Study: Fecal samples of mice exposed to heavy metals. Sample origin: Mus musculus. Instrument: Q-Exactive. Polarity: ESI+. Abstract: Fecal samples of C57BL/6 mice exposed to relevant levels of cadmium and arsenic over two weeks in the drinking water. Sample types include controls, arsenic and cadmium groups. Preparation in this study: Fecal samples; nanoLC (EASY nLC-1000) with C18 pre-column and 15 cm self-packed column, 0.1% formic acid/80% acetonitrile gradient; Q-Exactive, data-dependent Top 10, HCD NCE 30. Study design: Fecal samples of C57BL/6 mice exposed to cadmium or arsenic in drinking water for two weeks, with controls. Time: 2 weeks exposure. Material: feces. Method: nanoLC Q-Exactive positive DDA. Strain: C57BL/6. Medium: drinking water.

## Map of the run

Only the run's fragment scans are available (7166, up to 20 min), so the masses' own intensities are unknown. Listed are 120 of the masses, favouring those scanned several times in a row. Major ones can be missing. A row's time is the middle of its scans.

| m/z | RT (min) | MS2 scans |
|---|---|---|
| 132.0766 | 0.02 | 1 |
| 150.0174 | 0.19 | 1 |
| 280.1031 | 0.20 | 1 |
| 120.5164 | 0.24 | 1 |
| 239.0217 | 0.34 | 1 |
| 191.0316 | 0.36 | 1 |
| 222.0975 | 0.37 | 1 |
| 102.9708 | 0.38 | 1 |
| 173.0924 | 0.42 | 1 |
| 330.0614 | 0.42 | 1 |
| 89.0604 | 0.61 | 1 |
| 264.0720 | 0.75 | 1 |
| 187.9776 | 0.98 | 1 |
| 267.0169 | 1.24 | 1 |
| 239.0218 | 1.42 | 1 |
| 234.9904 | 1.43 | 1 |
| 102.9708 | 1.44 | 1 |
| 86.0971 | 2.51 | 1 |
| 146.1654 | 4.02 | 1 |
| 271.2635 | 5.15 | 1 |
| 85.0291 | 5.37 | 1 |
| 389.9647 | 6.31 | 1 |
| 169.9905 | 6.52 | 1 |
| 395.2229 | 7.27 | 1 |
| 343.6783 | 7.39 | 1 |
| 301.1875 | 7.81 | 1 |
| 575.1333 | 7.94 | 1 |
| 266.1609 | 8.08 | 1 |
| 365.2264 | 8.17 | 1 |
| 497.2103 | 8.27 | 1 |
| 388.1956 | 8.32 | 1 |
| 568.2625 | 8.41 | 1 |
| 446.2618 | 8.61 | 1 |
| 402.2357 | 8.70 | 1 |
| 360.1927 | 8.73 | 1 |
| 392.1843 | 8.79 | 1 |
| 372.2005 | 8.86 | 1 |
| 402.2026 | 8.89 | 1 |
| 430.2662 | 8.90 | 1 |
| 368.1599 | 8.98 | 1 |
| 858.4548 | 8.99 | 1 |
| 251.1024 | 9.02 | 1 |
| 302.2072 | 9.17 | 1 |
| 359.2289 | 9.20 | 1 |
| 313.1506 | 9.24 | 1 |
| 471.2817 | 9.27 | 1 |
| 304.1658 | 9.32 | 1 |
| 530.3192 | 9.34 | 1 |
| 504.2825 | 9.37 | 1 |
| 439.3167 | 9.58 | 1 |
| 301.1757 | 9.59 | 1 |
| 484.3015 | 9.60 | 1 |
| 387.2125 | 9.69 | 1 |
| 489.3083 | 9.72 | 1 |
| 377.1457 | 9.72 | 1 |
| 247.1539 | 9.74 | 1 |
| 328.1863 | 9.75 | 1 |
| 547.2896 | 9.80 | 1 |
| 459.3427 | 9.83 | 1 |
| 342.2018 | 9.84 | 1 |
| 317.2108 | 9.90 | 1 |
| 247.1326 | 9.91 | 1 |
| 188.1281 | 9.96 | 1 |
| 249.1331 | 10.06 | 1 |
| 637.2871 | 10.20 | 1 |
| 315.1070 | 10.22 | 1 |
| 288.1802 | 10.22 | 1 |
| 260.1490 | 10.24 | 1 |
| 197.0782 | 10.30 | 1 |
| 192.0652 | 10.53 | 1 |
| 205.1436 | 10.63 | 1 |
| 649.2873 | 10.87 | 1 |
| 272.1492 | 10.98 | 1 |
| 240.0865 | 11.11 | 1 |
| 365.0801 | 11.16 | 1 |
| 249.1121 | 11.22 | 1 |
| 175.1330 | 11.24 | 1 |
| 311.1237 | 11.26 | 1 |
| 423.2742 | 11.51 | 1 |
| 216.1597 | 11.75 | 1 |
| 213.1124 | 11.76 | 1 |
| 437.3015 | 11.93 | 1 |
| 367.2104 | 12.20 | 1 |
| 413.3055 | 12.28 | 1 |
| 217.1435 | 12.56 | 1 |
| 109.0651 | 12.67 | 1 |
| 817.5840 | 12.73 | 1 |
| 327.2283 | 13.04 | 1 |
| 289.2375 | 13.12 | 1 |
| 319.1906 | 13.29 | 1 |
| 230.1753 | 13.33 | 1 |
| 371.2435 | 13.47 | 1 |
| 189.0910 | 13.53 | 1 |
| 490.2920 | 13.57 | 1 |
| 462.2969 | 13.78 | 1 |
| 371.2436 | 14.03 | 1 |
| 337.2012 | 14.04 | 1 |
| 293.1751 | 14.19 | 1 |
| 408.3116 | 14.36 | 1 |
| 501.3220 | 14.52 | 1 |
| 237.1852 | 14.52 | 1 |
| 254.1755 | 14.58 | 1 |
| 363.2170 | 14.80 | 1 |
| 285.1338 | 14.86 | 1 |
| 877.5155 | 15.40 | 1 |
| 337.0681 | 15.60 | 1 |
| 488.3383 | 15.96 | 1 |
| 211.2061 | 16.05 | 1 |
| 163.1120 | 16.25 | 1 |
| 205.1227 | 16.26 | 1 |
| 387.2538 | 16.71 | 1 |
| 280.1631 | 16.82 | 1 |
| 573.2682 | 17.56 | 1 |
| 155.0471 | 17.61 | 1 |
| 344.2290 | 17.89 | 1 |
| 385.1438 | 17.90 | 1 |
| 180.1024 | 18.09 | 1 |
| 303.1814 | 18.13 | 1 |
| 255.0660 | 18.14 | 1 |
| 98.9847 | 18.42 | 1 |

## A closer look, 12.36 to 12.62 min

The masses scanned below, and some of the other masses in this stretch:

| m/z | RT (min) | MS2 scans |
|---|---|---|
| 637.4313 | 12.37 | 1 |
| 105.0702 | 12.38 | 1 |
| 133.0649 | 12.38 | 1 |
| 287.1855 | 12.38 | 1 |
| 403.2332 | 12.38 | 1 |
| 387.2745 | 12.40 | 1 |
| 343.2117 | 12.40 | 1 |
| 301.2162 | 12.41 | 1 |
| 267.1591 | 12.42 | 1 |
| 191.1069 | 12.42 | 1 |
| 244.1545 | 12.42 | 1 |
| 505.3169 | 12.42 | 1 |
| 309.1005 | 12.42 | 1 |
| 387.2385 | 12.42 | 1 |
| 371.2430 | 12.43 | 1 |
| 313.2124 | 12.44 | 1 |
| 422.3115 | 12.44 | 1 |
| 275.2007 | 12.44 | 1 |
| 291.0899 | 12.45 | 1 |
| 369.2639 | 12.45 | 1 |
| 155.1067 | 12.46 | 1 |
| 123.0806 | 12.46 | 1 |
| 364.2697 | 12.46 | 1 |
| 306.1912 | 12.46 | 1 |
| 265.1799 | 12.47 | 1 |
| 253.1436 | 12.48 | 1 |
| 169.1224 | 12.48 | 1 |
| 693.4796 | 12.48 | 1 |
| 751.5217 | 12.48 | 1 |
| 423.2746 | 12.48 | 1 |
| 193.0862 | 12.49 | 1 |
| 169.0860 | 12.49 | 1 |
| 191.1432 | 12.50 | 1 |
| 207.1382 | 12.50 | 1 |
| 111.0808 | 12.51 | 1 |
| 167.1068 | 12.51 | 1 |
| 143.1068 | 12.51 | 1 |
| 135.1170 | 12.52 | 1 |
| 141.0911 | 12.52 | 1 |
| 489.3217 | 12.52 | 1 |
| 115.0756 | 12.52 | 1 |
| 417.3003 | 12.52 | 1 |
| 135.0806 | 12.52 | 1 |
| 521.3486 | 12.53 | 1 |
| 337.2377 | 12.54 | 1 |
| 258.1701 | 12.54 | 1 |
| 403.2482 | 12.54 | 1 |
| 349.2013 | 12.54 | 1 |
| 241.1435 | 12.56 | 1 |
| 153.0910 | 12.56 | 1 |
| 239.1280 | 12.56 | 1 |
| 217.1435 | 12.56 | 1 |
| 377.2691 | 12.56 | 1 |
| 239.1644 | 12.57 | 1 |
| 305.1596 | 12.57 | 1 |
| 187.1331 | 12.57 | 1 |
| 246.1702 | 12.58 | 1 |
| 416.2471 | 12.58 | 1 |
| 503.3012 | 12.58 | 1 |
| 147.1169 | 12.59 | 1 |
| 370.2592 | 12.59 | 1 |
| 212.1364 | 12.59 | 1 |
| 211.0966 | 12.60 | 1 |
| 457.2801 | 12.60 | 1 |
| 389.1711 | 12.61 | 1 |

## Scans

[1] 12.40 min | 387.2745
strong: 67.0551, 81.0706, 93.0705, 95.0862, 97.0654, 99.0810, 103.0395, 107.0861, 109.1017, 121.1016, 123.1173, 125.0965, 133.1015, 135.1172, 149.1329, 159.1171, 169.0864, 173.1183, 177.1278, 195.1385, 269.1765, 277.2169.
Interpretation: A weak lead: MG 18:2;O2, C21H38O6, [M+H]+. Estimated probability 0.51.
Fragment ions: 67.0551: C5H7+ | 81.0706: C6H9+ | 93.0705: C7H9+ | 95.0862: C7H11+ | 97.0654: C6H9O+ | 99.0810: C6H11O+ | 103.0395: C4H7O3+ | 107.0861: C8H11+ | 109.1017: C8H13+ | 121.1016: C9H13+ | 123.1173: C9H15+ | 125.0965: C8H13O+ | 133.1015: C10H13+ | 135.1172: C10H15+ | 149.1329: C11H17+ | 159.1171: C12H15+ | 169.0864: C9H13O3+ | 173.1183: C9H17O3+ | 177.1278: C12H17O+ | 195.1385: C12H19O2+ | 269.1765: C15H25O4+ | 277.2169: C18H29O2+

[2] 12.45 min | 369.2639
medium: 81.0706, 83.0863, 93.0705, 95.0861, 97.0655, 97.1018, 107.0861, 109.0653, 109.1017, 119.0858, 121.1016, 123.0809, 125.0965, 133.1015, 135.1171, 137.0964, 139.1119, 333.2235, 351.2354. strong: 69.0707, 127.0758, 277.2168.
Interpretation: Appears at about the same time as scan 1, and together they fit one molecule, C21H38O6, as [M+H]+ there and [M+H-H2O]+ here. The ion is then C21H37O5+.
Fragment ions: 69.0707: C5H9+ | 81.0706: C6H9+ | 83.0863: C6H11+ | 93.0705: C7H9+ | 95.0861: C7H11+ | 97.0655: C6H9O+ | 97.1018: C7H13+ | 107.0861: C8H11+ | 109.0653: C7H9O+ | 109.1017: C8H13+ | 119.0858: C9H11+ | 121.1016: C9H13+ | 123.0809: C8H11O+ | 125.0965: C8H13O+ | 127.0758: C7H11O2+ | 133.1015: C10H13+ | 135.1171: C10H15+ | 137.0964: C9H13O+ | 139.1119: C9H15O+ | 277.2168: C18H29O2+ (loss of C3H8O3)

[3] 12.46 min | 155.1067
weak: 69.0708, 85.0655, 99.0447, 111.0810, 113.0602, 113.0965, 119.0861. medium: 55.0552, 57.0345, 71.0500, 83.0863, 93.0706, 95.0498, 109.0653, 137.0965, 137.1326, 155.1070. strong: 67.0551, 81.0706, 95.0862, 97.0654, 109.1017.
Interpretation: Composition C9H15O2+; not identified further. Estimated probability 1.00.
Fragment ions: 55.0552: C4H7+ | 57.0345: C3H5O+ (loss of C6H10O) | 67.0551: C5H7+ (loss of C4H8O2) | 69.0708: C5H9+ (loss of C4H6O2) | 71.0500: C4H7O+ (loss of C5H8O) | 81.0706: C6H9+ (loss of C3H6O2) | 83.0863: C6H11+ (loss of C3H4O2) | 85.0655: C5H9O+ (loss of C4H6O) | 93.0706: C7H9+ (loss of C2H6O2) | 95.0498: C6H7O+ (loss of C3H8O) | 95.0862: C7H11+ (loss of C2H4O2) | 97.0654: C6H9O+ (loss of C3H6O) | 99.0447: C5H7O2+ (loss of C4H8) | 109.0653: C7H9O+ (loss of C2H6O) | 109.1017: C8H13+ (loss of CH2O2) | 111.0810: C7H11O+ (loss of C2H4O) | 113.0602: C6H9O2+ (loss of C3H6) | 113.0965: C7H13O+ (loss of C2H2O) | 119.0861: C9H11+ (loss of 2 H2O) | 137.0965: C9H13O+ (loss of H2O) | 155.1070: C9H15O2+ (precursor)

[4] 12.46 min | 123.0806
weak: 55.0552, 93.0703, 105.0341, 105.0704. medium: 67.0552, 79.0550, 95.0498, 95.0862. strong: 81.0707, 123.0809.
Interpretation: Composition C8H11O+; not identified further. Estimated probability 1.00.
Fragment ions: 55.0552: C4H7+ (loss of C4H4O) | 67.0552: C5H7+ (loss of C3H4O) | 79.0550: C6H7+ (loss of C2H4O) | 81.0707: C6H9+ (loss of C2H2O) | 93.0703: C7H9+ (loss of CH2O) | 95.0498: C6H7O+ (loss of C2H4) | 95.0862: C7H11+ (loss of CO) | 105.0704: C8H9+ (loss of H2O) | 123.0809: C8H11O+ (precursor)

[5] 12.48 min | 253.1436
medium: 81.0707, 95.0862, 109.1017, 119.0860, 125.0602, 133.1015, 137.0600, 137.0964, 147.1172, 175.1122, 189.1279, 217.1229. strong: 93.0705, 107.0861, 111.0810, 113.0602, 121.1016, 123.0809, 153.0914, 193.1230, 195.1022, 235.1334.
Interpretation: Composition C14H21O4+; not identified further. Estimated probability 0.99.
Fragment ions: 81.0707: C6H9+ | 93.0705: C7H9+ | 95.0862: C7H11+ | 107.0861: C8H11+ | 109.1017: C8H13+ | 111.0810: C7H11O+ | 113.0602: C6H9O2+ | 119.0860: C9H11+ | 121.1016: C9H13+ | 123.0809: C8H11O+ | 125.0602: C7H9O2+ | 133.1015: C10H13+ | 137.0600: C8H9O2+ | 137.0964: C9H13O+ | 147.1172: C11H15+ | 153.0914: C9H13O2+ | 175.1122: C12H15O+ (loss of C2H6O3) | 189.1279: C13H17O+ (loss of CH2O2 + H2O) | 193.1230: C12H17O2+ (loss of C2H4O2) | 195.1022: C11H15O3+ (loss of C3H6O) | 217.1229: C14H17O2+ (loss of 2 H2O) | 235.1334: C14H19O3+ (loss of H2O)

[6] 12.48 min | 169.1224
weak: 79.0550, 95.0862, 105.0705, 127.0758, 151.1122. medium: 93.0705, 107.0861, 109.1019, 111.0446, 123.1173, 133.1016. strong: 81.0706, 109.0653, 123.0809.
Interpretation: Composition C10H17O2+; not identified further. Estimated probability 1.00.
Fragment ions: 79.0550: C6H7+ (loss of C4H10O2) | 81.0706: C6H9+ (loss of C4H8O2) | 93.0705: C7H9+ (loss of C3H8O2) | 95.0862: C7H11+ (loss of C3H6O2) | 105.0705: C8H9+ | 107.0861: C8H11+ (loss of C2H6O2) | 109.0653: C7H9O+ (loss of C3H8O) | 109.1019: C8H13+ (loss of C2H4O2) | 111.0446: C6H7O2+ (loss of C4H10) | 123.0809: C8H11O+ (loss of C2H6O) | 123.1173: C9H15+ (loss of CH2O2) | 127.0758: C7H11O2+ (loss of C3H6) | 133.1016: C10H13+ (loss of 2 H2O) | 151.1122: C10H15O+ (loss of H2O)

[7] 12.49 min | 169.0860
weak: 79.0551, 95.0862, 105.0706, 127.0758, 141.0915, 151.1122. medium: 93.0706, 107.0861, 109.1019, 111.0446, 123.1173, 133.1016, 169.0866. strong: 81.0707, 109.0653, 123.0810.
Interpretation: Composition C9H13O3+; not identified further. Estimated probability 1.00.
Fragment ions: 79.0551: C6H7+ (loss of C3H6O3) | 81.0707: C6H9+ (loss of C3H4O3) | 93.0706: C7H9+ (loss of C2H4O3) | 95.0862: C7H11+ (loss of C2H2O3) | 105.0706: C8H9+ (loss of CH2O2 + H2O) | 107.0861: C8H11+ (loss of CH2O3) | 109.0653: C7H9O+ (loss of C2H4O2) | 111.0446: C6H7O2+ (loss of C3H6O) | 123.0810: C8H11O+ (loss of CH2O2) | 127.0758: C7H11O2+ (loss of C2H2O) | 141.0915: C8H13O2+ (loss of CO) | 169.0866: C9H13O3+ (precursor)

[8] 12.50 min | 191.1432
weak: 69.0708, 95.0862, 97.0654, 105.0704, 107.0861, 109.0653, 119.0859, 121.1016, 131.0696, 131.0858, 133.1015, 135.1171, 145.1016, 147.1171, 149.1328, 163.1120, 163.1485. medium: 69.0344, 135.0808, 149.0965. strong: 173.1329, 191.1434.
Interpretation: Composition C13H19O+; not identified further. Estimated probability 1.00.
Fragment ions: 69.0344: C4H5O+ | 69.0708: C5H9+ | 95.0862: C7H11+ (loss of C6H8O) | 97.0654: C6H9O+ (loss of C7H10) | 105.0704: C8H9+ (loss of C5H10O) | 107.0861: C8H11+ (loss of C5H8O) | 109.0653: C7H9O+ (loss of C6H10) | 119.0859: C9H11+ (loss of C4H8O) | 121.1016: C9H13+ (loss of C4H6O) | 131.0858: C10H11+ (loss of C3H8O) | 133.1015: C10H13+ (loss of C3H6O) | 135.0808: C9H11O+ (loss of C4H8) | 135.1171: C10H15+ (loss of C3H4O) | 145.1016: C11H13+ (loss of C2H6O) | 147.1171: C11H15+ (loss of C2H4O) | 149.0965: C10H13O+ (loss of C3H6) | 149.1328: C11H17+ (loss of C2H2O) | 163.1120: C11H15O+ (loss of C2H4) | 163.1485: C12H19+ (loss of CO) | 173.1329: C13H17+ (loss of H2O) | 191.1434: C13H19O+ (precursor)

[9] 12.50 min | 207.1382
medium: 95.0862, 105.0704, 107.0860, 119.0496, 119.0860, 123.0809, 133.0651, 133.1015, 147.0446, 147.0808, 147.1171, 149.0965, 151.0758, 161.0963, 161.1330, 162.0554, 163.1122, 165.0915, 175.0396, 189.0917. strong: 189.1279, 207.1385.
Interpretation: Composition C13H19O2+; not identified further. Estimated probability 1.00.
Fragment ions: 95.0862: C7H11+ | 105.0704: C8H9+ | 107.0860: C8H11+ | 119.0496: C8H7O+ (loss of C5H12O) | 119.0860: C9H11+ (loss of C4H8O2) | 123.0809: C8H11O+ (loss of C5H8O) | 133.0651: C9H9O+ (loss of C4H10O) | 133.1015: C10H13+ (loss of C3H6O2) | 147.0808: C10H11O+ (loss of C3H8O) | 147.1171: C11H15+ (loss of C2H4O2) | 149.0965: C10H13O+ (loss of C3H6O) | 151.0758: C9H11O2+ (loss of C4H8) | 161.0963: C11H13O+ (loss of C2H6O) | 161.1330: C12H17+ (loss of CH2O2) | 163.1122: C11H15O+ (loss of C2H4O) | 165.0915: C10H13O2+ (loss of C3H6) | 189.1279: C13H17O+ (loss of H2O) | 207.1385: C13H19O2+ (precursor)

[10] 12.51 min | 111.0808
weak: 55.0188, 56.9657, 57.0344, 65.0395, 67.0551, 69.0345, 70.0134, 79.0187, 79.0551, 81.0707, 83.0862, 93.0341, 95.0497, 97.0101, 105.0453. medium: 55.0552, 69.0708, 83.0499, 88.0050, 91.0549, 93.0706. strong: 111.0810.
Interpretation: Composition C7H11O+; not identified further. Estimated probability 0.97.
Fragment ions: 55.0188: C3H3O+ (loss of C4H8) | 55.0552: C4H7+ (loss of C3H4O) | 57.0344: C3H5O+ (loss of C4H6) | 65.0395: C5H5+ (loss of C2H6O) | 67.0551: C5H7+ (loss of C2H4O) | 69.0345: C4H5O+ (loss of C3H6) | 69.0708: C5H9+ (loss of C2H2O) | 79.0551: C6H7+ (loss of CH4O) | 81.0707: C6H9+ (loss of CH2O) | 83.0499: C5H7O+ (loss of C2H4) | 83.0862: C6H11+ (loss of CO) | 93.0706: C7H9+ (loss of H2O) | 95.0497: C6H7O+ (loss of CH4) | 111.0810: C7H11O+ (precursor)

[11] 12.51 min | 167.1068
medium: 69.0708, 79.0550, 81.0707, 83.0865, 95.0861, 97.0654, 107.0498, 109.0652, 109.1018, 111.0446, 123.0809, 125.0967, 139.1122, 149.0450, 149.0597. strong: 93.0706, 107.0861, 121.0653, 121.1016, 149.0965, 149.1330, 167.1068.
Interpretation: Composition C10H15O2+; not identified further. Estimated probability 1.00.
Fragment ions: 69.0708: C5H9+ (loss of C5H6O2) | 79.0550: C6H7+ (loss of C4H8O2) | 81.0707: C6H9+ (loss of C4H6O2) | 83.0865: C6H11+ (loss of C4H4O2) | 93.0706: C7H9+ (loss of C3H6O2) | 95.0861: C7H11+ (loss of C3H4O2) | 97.0654: C6H9O+ (loss of C4H6O) | 107.0498: C7H7O+ (loss of C3H8O) | 107.0861: C8H11+ (loss of C2H4O2) | 109.0652: C7H9O+ (loss of C3H6O) | 109.1018: C8H13+ (loss of C2H2O2) | 111.0446: C6H7O2+ (loss of C4H8) | 121.0653: C8H9O+ (loss of C2H6O) | 121.1016: C9H13+ (loss of CH2O2) | 123.0809: C8H11O+ (loss of C2H4O) | 125.0967: C8H13O+ (loss of C2H2O) | 139.1122: C9H15O+ (loss of CO) | 149.0965: C10H13O+ (loss of H2O) | 167.1068: C10H15O2+ (precursor)

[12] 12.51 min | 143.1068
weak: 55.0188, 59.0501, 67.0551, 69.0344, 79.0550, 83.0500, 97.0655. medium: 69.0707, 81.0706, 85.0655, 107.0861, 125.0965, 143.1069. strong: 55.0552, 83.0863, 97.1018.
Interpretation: Likely formula C8H14O2 ([M+H]+, ion C8H15O2+). Estimated probability 0.82.
Fragment ions: 55.0188: C3H3O+ (loss of C5H12O) | 55.0552: C4H7+ (loss of C4H8O2) | 59.0501: C3H7O+ (loss of C5H8O) | 67.0551: C5H7+ (loss of C3H8O2) | 69.0344: C4H5O+ (loss of C4H10O) | 69.0707: C5H9+ (loss of C3H6O2) | 79.0550: C6H7+ | 81.0706: C6H9+ (loss of C2H6O2) | 83.0500: C5H7O+ (loss of C3H8O) | 83.0863: C6H11+ (loss of C2H4O2) | 85.0655: C5H9O+ (loss of C3H6O) | 97.0655: C6H9O+ (loss of C2H6O) | 97.1018: C7H13+ (loss of CH2O2) | 107.0861: C8H11+ (loss of 2 H2O) | 125.0965: C8H13O+ (loss of H2O) | 143.1069: C8H15O2+ (precursor)

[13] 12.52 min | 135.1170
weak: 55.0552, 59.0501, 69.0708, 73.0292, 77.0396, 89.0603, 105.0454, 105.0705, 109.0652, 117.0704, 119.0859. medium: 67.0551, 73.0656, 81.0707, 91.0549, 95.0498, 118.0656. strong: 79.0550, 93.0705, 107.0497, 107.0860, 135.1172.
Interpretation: Composition C10H15+; not identified further. Estimated probability 1.00.
Fragment ions: 55.0552: C4H7+ (loss of C6H8) | 67.0551: C5H7+ (loss of C5H8) | 69.0708: C5H9+ (loss of C5H6) | 77.0396: C6H5+ (loss of C4H10) | 79.0550: C6H7+ (loss of C4H8) | 81.0707: C6H9+ (loss of C4H6) | 91.0549: C7H7+ (loss of C3H8) | 93.0705: C7H9+ (loss of C3H6) | 105.0705: C8H9+ (loss of C2H6) | 107.0860: C8H11+ (loss of C2H4) | 119.0859: C9H11+ (loss of CH4) | 135.1172: C10H15+ (precursor)

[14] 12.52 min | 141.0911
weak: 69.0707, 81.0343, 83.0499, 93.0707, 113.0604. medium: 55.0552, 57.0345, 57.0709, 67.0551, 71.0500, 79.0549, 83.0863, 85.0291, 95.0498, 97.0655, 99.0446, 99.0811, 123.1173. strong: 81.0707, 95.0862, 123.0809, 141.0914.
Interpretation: Composition C8H13O2+; not identified further. Estimated probability 1.00.
Fragment ions: 55.0552: C4H7+ (loss of C4H6O2) | 57.0345: C3H5O+ (loss of C5H8O) | 57.0709: C4H9+ (loss of C4H4O2) | 67.0551: C5H7+ (loss of C3H6O2) | 69.0707: C5H9+ (loss of C3H4O2) | 71.0500: C4H7O+ (loss of C4H6O) | 79.0549: C6H7+ (loss of C2H6O2) | 81.0343: C5H5O+ (loss of C3H8O) | 81.0707: C6H9+ (loss of C2H4O2) | 83.0499: C5H7O+ (loss of C3H6O) | 83.0863: C6H11+ (loss of C2H2O2) | 85.0291: C4H5O2+ (loss of C4H8) | 93.0707: C7H9+ (loss of CH4O2) | 95.0498: C6H7O+ (loss of C2H6O) | 95.0862: C7H11+ (loss of CH2O2) | 97.0655: C6H9O+ (loss of C2H4O) | 99.0446: C5H7O2+ (loss of C3H6) | 99.0811: C6H11O+ (loss of C2H2O) | 113.0604: C6H9O2+ (loss of C2H4) | 123.0809: C8H11O+ (loss of H2O) | 141.0914: C8H13O2+ (precursor)
Candidates for C8H14O3 [M+H-H2O]+, with the chance of each: 4-keto-n-caprylic acid, CCCCC(=O)CCC(=O)O, p=0.10 | not listed, p=0.90

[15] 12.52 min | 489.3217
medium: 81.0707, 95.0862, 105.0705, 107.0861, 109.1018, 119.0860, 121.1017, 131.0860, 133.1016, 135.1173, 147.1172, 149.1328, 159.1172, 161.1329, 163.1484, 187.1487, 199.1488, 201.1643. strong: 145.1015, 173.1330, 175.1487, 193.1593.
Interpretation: Composition C29H45O6+; not identified further. Estimated probability 0.96.
Fragment ions: 81.0707: C6H9+ | 95.0862: C7H11+ | 105.0705: C8H9+ | 107.0861: C8H11+ | 109.1018: C8H13+ | 119.0860: C9H11+ | 121.1017: C9H13+ | 131.0860: C10H11+ | 133.1016: C10H13+ | 135.1173: C10H15+ | 145.1015: C11H13+ | 147.1172: C11H15+ | 149.1328: C11H17+ | 159.1172: C12H15+ | 161.1329: C12H17+ | 163.1484: C12H19+ | 173.1330: C13H17+ | 175.1487: C13H19+ | 187.1487: C14H19+ | 193.1593: C13H21O+ | 199.1488: C15H19+ | 201.1643: C15H21+
Candidates for C29H44O6 [M+H]+, with the chance of each: CC1(C)CCC2(C(=O)O)CCC3=C(CCC4C3(C)CCC3C4(C)CC(O)C(O)C3(C)C(=O)O)C2C1, p=0.16 | not listed, p=0.84

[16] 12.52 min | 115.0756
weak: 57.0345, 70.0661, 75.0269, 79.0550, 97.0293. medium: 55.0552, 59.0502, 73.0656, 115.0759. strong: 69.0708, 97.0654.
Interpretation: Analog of Mevalolactone (CC1(O)CCOC(=O)C1); mass difference -15.9949, -O. Likely C6H10O2, observed as [M+H]+. Reads as one oxygen fewer (a deoxy form). Treat the relationship as a lead only.
Fragment ions: 55.0552: C4H7+ (loss of C2H4O2) | 59.0502: C3H7O+ (loss of C3H4O) | 69.0708: C5H9+ (loss of CH2O2) | 73.0656: C4H9O+ (loss of C2H2O) | 79.0550: C6H7+ (loss of 2 H2O) | 97.0654: C6H9O+ (loss of H2O) | 115.0759: C6H11O2+ (precursor)

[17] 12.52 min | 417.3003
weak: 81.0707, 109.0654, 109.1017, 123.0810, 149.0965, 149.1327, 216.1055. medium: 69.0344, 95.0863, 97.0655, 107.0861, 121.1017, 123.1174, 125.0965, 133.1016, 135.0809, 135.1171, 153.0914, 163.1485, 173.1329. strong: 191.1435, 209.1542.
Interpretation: Composition C26H41O4+; not identified further. Estimated probability 1.00.
Fragment ions: 69.0344: C4H5O+ | 81.0707: C6H9+ | 95.0863: C7H11+ | 97.0655: C6H9O+ | 107.0861: C8H11+ | 109.0654: C7H9O+ | 109.1017: C8H13+ | 121.1017: C9H13+ | 123.0810: C8H11O+ | 123.1174: C9H15+ | 125.0965: C8H13O+ | 133.1016: C10H13+ | 135.0809: C9H11O+ | 135.1171: C10H15+ | 149.0965: C10H13O+ | 149.1327: C11H17+ | 153.0914: C9H13O2+ | 163.1485: C12H19+ | 173.1329: C13H17+ | 191.1435: C13H19O+ | 209.1542: C13H21O2+

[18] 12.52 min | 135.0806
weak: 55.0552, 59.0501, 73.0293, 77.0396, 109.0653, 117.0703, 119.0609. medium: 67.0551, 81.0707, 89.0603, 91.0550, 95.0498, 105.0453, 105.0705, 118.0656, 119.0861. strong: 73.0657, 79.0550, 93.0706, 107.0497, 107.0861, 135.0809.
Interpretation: Composition C9H11O+; not identified further. Estimated probability 1.00.
Fragment ions: 55.0552: C4H7+ (loss of C5H4O) | 59.0501: C3H7O+ (loss of C6H4) | 67.0551: C5H7+ (loss of C4H4O) | 77.0396: C6H5+ (loss of C3H6O) | 79.0550: C6H7+ (loss of C3H4O) | 81.0707: C6H9+ (loss of C3H2O) | 91.0550: C7H7+ (loss of C2H4O) | 93.0706: C7H9+ (loss of C2H2O) | 95.0498: C6H7O+ (loss of C3H4) | 105.0705: C8H9+ (loss of CH2O) | 107.0497: C7H7O+ (loss of C2H4) | 107.0861: C8H11+ (loss of CO) | 109.0653: C7H9O+ (loss of C2H2) | 117.0703: C9H9+ (loss of H2O) | 135.0809: C9H11O+ (precursor)

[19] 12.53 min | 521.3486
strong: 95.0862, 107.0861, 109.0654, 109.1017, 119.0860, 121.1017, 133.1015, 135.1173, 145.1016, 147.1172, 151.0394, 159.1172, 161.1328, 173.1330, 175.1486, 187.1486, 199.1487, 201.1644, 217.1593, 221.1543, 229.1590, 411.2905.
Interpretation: Fragments with one fitting formula: 173.1330 C13H17+, 161.1328 C12H17+, 159.1172 C12H15+, 147.1172 C11H15+, 145.1016 C11H13+, 135.1173 C10H15+, 133.1015 C10H13+, 121.1017 C9H13+, 119.0860 C9H11+, 109.1017 C8H13+, 109.0654 C7H9O+, 107.0861 C8H11+, 95.0862 C7H11+.

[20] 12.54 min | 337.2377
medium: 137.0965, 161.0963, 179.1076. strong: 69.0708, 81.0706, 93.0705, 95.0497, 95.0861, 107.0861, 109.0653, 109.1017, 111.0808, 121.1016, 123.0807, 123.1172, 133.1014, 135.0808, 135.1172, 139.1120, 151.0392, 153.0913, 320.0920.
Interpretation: Likely formula C20H32O4 ([M+H]+, ion C20H33O4+). Estimated probability 0.74.
Fragment ions: 69.0708: C5H9+ | 81.0706: C6H9+ | 93.0705: C7H9+ | 95.0497: C6H7O+ | 95.0861: C7H11+ | 107.0861: C8H11+ | 109.0653: C7H9O+ | 109.1017: C8H13+ | 111.0808: C7H11O+ | 121.1016: C9H13+ | 123.0807: C8H11O+ | 123.1172: C9H15+ | 133.1014: C10H13+ | 135.0808: C9H11O+ | 135.1172: C10H15+ | 137.0965: C9H13O+ | 139.1120: C9H15O+ | 151.0392: C8H7O3+ | 153.0913: C9H13O2+ | 161.0963: C11H13O+ | 179.1076: C11H15O2+

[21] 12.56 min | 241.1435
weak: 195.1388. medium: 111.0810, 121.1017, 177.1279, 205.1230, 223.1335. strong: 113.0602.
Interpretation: Likely formula C13H20O4 ([M+H]+, ion C13H21O4+). Estimated probability 0.78.
Fragment ions: 111.0810: C7H11O+ | 113.0602: C6H9O2+ | 121.1017: C9H13+ | 177.1279: C12H17O+ (loss of CH2O2 + H2O) | 195.1388: C12H19O2+ (loss of CH2O2) | 205.1230: C13H17O2+ (loss of 2 H2O) | 223.1335: C13H19O3+ (loss of H2O)

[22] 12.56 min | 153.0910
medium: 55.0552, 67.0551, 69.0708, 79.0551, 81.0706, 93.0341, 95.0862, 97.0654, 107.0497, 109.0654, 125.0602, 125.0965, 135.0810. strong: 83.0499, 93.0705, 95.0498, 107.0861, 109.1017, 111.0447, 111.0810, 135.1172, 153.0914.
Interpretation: Composition C9H13O2+; not identified further. Estimated probability 1.00.
Fragment ions: 55.0552: C4H7+ (loss of C5H6O2) | 67.0551: C5H7+ (loss of C4H6O2) | 69.0708: C5H9+ (loss of C4H4O2) | 79.0551: C6H7+ (loss of C3H6O2) | 81.0706: C6H9+ (loss of C3H4O2) | 83.0499: C5H7O+ (loss of C4H6O) | 93.0341: C6H5O+ (loss of C3H8O) | 93.0705: C7H9+ (loss of C2H4O2) | 95.0498: C6H7O+ (loss of C3H6O) | 95.0862: C7H11+ (loss of C2H2O2) | 97.0654: C6H9O+ (loss of C3H4O) | 107.0497: C7H7O+ (loss of C2H6O) | 107.0861: C8H11+ (loss of CH2O2) | 109.0654: C7H9O+ (loss of C2H4O) | 109.1017: C8H13+ (loss of CO2) | 111.0447: C6H7O2+ (loss of C3H6) | 111.0810: C7H11O+ (loss of C2H2O) | 125.0602: C7H9O2+ (loss of C2H4) | 125.0965: C8H13O+ (loss of CO) | 135.0810: C9H11O+ (loss of H2O) | 153.0914: C9H13O2+ (precursor)

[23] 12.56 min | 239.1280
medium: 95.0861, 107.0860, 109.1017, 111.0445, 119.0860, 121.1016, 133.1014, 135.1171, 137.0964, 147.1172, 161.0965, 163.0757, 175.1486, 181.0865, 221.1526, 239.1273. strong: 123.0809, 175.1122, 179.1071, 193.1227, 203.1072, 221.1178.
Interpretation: Likely formula C13H18O4 ([M+H]+, ion C13H19O4+). Estimated probability 0.80.
Fragment ions: 95.0861: C7H11+ | 107.0860: C8H11+ | 109.1017: C8H13+ | 111.0445: C6H7O2+ | 119.0860: C9H11+ | 121.1016: C9H13+ | 123.0809: C8H11O+ | 133.1014: C10H13+ | 135.1171: C10H15+ | 137.0964: C9H13O+ | 147.1172: C11H15+ (loss of C2H4O4) | 161.0965: C11H13O+ (loss of C2H6O3) | 163.0757: C10H11O2+ (loss of C3H8O2) | 175.1122: C12H15O+ (loss of CH2O2 + H2O) | 179.1071: C11H15O2+ (loss of C2H4O2) | 181.0865: C10H13O3+ (loss of C3H6O) | 193.1227: C12H17O2+ (loss of CH2O2) | 203.1072: C13H15O2+ (loss of 2 H2O) | 221.1178: C13H17O3+ (loss of H2O) | 239.1273: C13H19O4+ (precursor)

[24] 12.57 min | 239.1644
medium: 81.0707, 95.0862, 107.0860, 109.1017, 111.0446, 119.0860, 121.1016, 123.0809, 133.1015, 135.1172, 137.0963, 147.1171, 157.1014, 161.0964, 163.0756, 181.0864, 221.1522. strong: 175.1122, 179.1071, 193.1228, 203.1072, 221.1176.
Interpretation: Composition C14H23O3+; not identified further. Estimated probability 1.00.
Fragment ions: 81.0707: C6H9+ | 95.0862: C7H11+ | 107.0860: C8H11+ | 109.1017: C8H13+ | 111.0446: C6H7O2+ | 119.0860: C9H11+ | 121.1016: C9H13+ | 123.0809: C8H11O+ | 133.1015: C10H13+ | 135.1172: C10H15+ | 137.0963: C9H13O+ | 147.1171: C11H15+ (loss of C3H8O3) | 157.1014: C12H13+ | 161.0964: C11H13O+ | 175.1122: C12H15O+ | 179.1071: C11H15O2+ (loss of C3H8O) | 181.0864: C10H13O3+ (loss of C4H10) | 193.1228: C12H17O2+ (loss of C2H6O)

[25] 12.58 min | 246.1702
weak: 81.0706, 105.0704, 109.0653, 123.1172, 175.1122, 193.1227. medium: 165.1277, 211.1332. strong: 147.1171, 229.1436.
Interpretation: Composition C12H24NO4+; not identified further. Estimated probability 1.00. Class: Fatty Acyls.
Fragment ions: 81.0706: C6H9+ | 105.0704: C8H9+ | 109.0653: C7H9O+ | 123.1172: C9H15+ | 147.1171: C11H15+ | 165.1277: C11H17O+ | 175.1122: C12H15O+ | 193.1227: C12H17O2+ (loss of 2 H2O + NH3) | 211.1332: C12H19O3+ (loss of H2O + NH3) | 229.1436: C12H21O4+ (loss of NH3)

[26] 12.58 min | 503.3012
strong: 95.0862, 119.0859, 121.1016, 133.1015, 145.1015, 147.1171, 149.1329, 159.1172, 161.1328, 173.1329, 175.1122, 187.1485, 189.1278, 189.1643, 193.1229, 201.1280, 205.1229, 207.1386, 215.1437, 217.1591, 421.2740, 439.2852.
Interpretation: Likely formula C29H42O7 ([M+H]+, ion C29H43O7+). Estimated probability 0.85.
Fragment ions: 95.0862: C7H11+ | 119.0859: C9H11+ | 121.1016: C9H13+ | 133.1015: C10H13+ | 145.1015: C11H13+ | 147.1171: C11H15+ | 149.1329: C11H17+ | 159.1172: C12H15+ | 161.1328: C12H17+ | 173.1329: C13H17+ | 175.1122: C12H15O+ | 187.1485: C14H19+ | 189.1278: C13H17O+ | 189.1643: C14H21+ | 193.1229: C12H17O2+ | 201.1280: C14H17O+ | 205.1229: C13H17O2+ | 207.1386: C13H19O2+ | 215.1437: C15H19O+ | 217.1591: C15H21O+ | 421.2740: C28H37O3+ | 439.2852: C28H39O4+ (loss of CH2O2 + H2O)

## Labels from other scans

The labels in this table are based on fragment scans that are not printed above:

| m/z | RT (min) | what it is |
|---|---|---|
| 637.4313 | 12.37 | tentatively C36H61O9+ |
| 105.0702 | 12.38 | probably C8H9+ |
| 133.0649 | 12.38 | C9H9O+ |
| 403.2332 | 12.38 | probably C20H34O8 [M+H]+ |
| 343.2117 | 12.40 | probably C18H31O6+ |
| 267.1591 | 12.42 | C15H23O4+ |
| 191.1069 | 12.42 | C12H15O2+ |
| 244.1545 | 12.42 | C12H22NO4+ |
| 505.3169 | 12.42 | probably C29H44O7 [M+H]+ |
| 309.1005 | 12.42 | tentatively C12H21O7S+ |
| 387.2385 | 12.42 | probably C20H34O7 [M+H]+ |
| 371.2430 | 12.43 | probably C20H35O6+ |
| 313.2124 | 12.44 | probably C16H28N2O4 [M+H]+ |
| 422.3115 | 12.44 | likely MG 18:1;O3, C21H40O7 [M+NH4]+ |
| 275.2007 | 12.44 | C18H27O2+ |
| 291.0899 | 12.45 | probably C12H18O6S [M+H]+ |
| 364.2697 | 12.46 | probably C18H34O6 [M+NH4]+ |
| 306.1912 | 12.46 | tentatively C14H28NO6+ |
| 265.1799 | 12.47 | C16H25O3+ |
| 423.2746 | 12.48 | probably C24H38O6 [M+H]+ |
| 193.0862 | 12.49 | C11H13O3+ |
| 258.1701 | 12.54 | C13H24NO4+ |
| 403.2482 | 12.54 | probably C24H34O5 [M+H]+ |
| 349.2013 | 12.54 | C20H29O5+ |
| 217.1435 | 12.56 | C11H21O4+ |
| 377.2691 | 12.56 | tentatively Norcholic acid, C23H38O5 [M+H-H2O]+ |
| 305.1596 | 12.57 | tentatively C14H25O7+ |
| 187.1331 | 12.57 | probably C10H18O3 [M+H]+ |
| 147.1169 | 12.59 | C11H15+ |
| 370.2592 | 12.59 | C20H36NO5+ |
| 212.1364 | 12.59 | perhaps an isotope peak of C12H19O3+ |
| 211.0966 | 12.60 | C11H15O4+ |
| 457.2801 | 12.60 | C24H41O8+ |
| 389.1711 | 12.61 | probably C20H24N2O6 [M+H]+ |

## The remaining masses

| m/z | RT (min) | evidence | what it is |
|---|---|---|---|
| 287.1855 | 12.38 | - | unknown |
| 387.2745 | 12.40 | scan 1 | tentatively MG 18:2;O2, C21H38O6 [M+H]+ |
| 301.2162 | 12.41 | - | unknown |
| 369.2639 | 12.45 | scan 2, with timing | probably [M+H-H2O]+ of the molecule that gives 387.2745 (tentatively MG 18:2;O2) |
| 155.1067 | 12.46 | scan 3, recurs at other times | C9H15O2+ (perhaps background, or a peak's tail) |
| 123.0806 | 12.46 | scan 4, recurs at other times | C8H11O+ (perhaps background, or a peak's tail) |
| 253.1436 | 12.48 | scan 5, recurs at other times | C14H21O4+ (perhaps background, or a peak's tail) |
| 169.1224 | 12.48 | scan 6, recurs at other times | C10H17O2+ (perhaps background, or a peak's tail) |
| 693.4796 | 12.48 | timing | probably [2M+H]+ of the molecule that gives 364.2697 (C18H34O6) |
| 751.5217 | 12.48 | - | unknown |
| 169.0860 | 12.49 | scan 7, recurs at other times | C9H13O3+ (perhaps background, or a peak's tail) |
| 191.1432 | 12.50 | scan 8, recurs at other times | C13H19O+ (perhaps background, or a peak's tail) |
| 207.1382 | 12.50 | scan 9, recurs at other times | C13H19O2+ (perhaps background, or a peak's tail) |
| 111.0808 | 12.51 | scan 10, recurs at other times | C7H11O+ (perhaps background, or a peak's tail) |
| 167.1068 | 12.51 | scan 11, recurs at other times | C10H15O2+ (perhaps background, or a peak's tail) |
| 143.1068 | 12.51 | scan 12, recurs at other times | probably C8H14O2 [M+H]+ (perhaps background, or a peak's tail) |
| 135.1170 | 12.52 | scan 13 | C10H15+ |
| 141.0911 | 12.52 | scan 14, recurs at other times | C8H13O2+ (perhaps background, or a peak's tail) |
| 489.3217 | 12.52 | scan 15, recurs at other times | C29H45O6+ (perhaps background, or a peak's tail) |
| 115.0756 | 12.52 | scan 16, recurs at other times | probably C6H10O2 [M+H]+ (perhaps background, or a peak's tail) |
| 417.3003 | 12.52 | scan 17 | C26H41O4+ |
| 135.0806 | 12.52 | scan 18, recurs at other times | C9H11O+ (perhaps background, or a peak's tail) |
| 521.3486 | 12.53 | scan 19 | unknown |
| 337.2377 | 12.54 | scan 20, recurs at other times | probably C20H32O4 [M+H]+ (perhaps background, or a peak's tail) |
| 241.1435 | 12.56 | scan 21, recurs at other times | probably C13H20O4 [M+H]+ (perhaps background, or a peak's tail) |
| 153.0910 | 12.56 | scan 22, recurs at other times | C9H13O2+ (perhaps background, or a peak's tail) |
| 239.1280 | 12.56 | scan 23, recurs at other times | probably C13H18O4 [M+H]+ (perhaps background, or a peak's tail) |
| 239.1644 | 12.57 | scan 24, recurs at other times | C14H23O3+ (perhaps background, or a peak's tail) |
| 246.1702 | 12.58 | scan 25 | C12H24NO4+ |
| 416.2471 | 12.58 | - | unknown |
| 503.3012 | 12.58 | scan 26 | probably C29H42O7 [M+H]+ |

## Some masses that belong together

- At 12.40 min, 2 masses probably come from one molecule, tentatively MG 18:2;O2 (C21H38O6): 387.2745 [M+H]+ and 369.2639 [M+H-H2O]+.
- At 12.46 min, 2 masses probably come from one molecule, C18H34O6: 364.2697 [M+NH4]+ and 693.4796 [2M+H]+.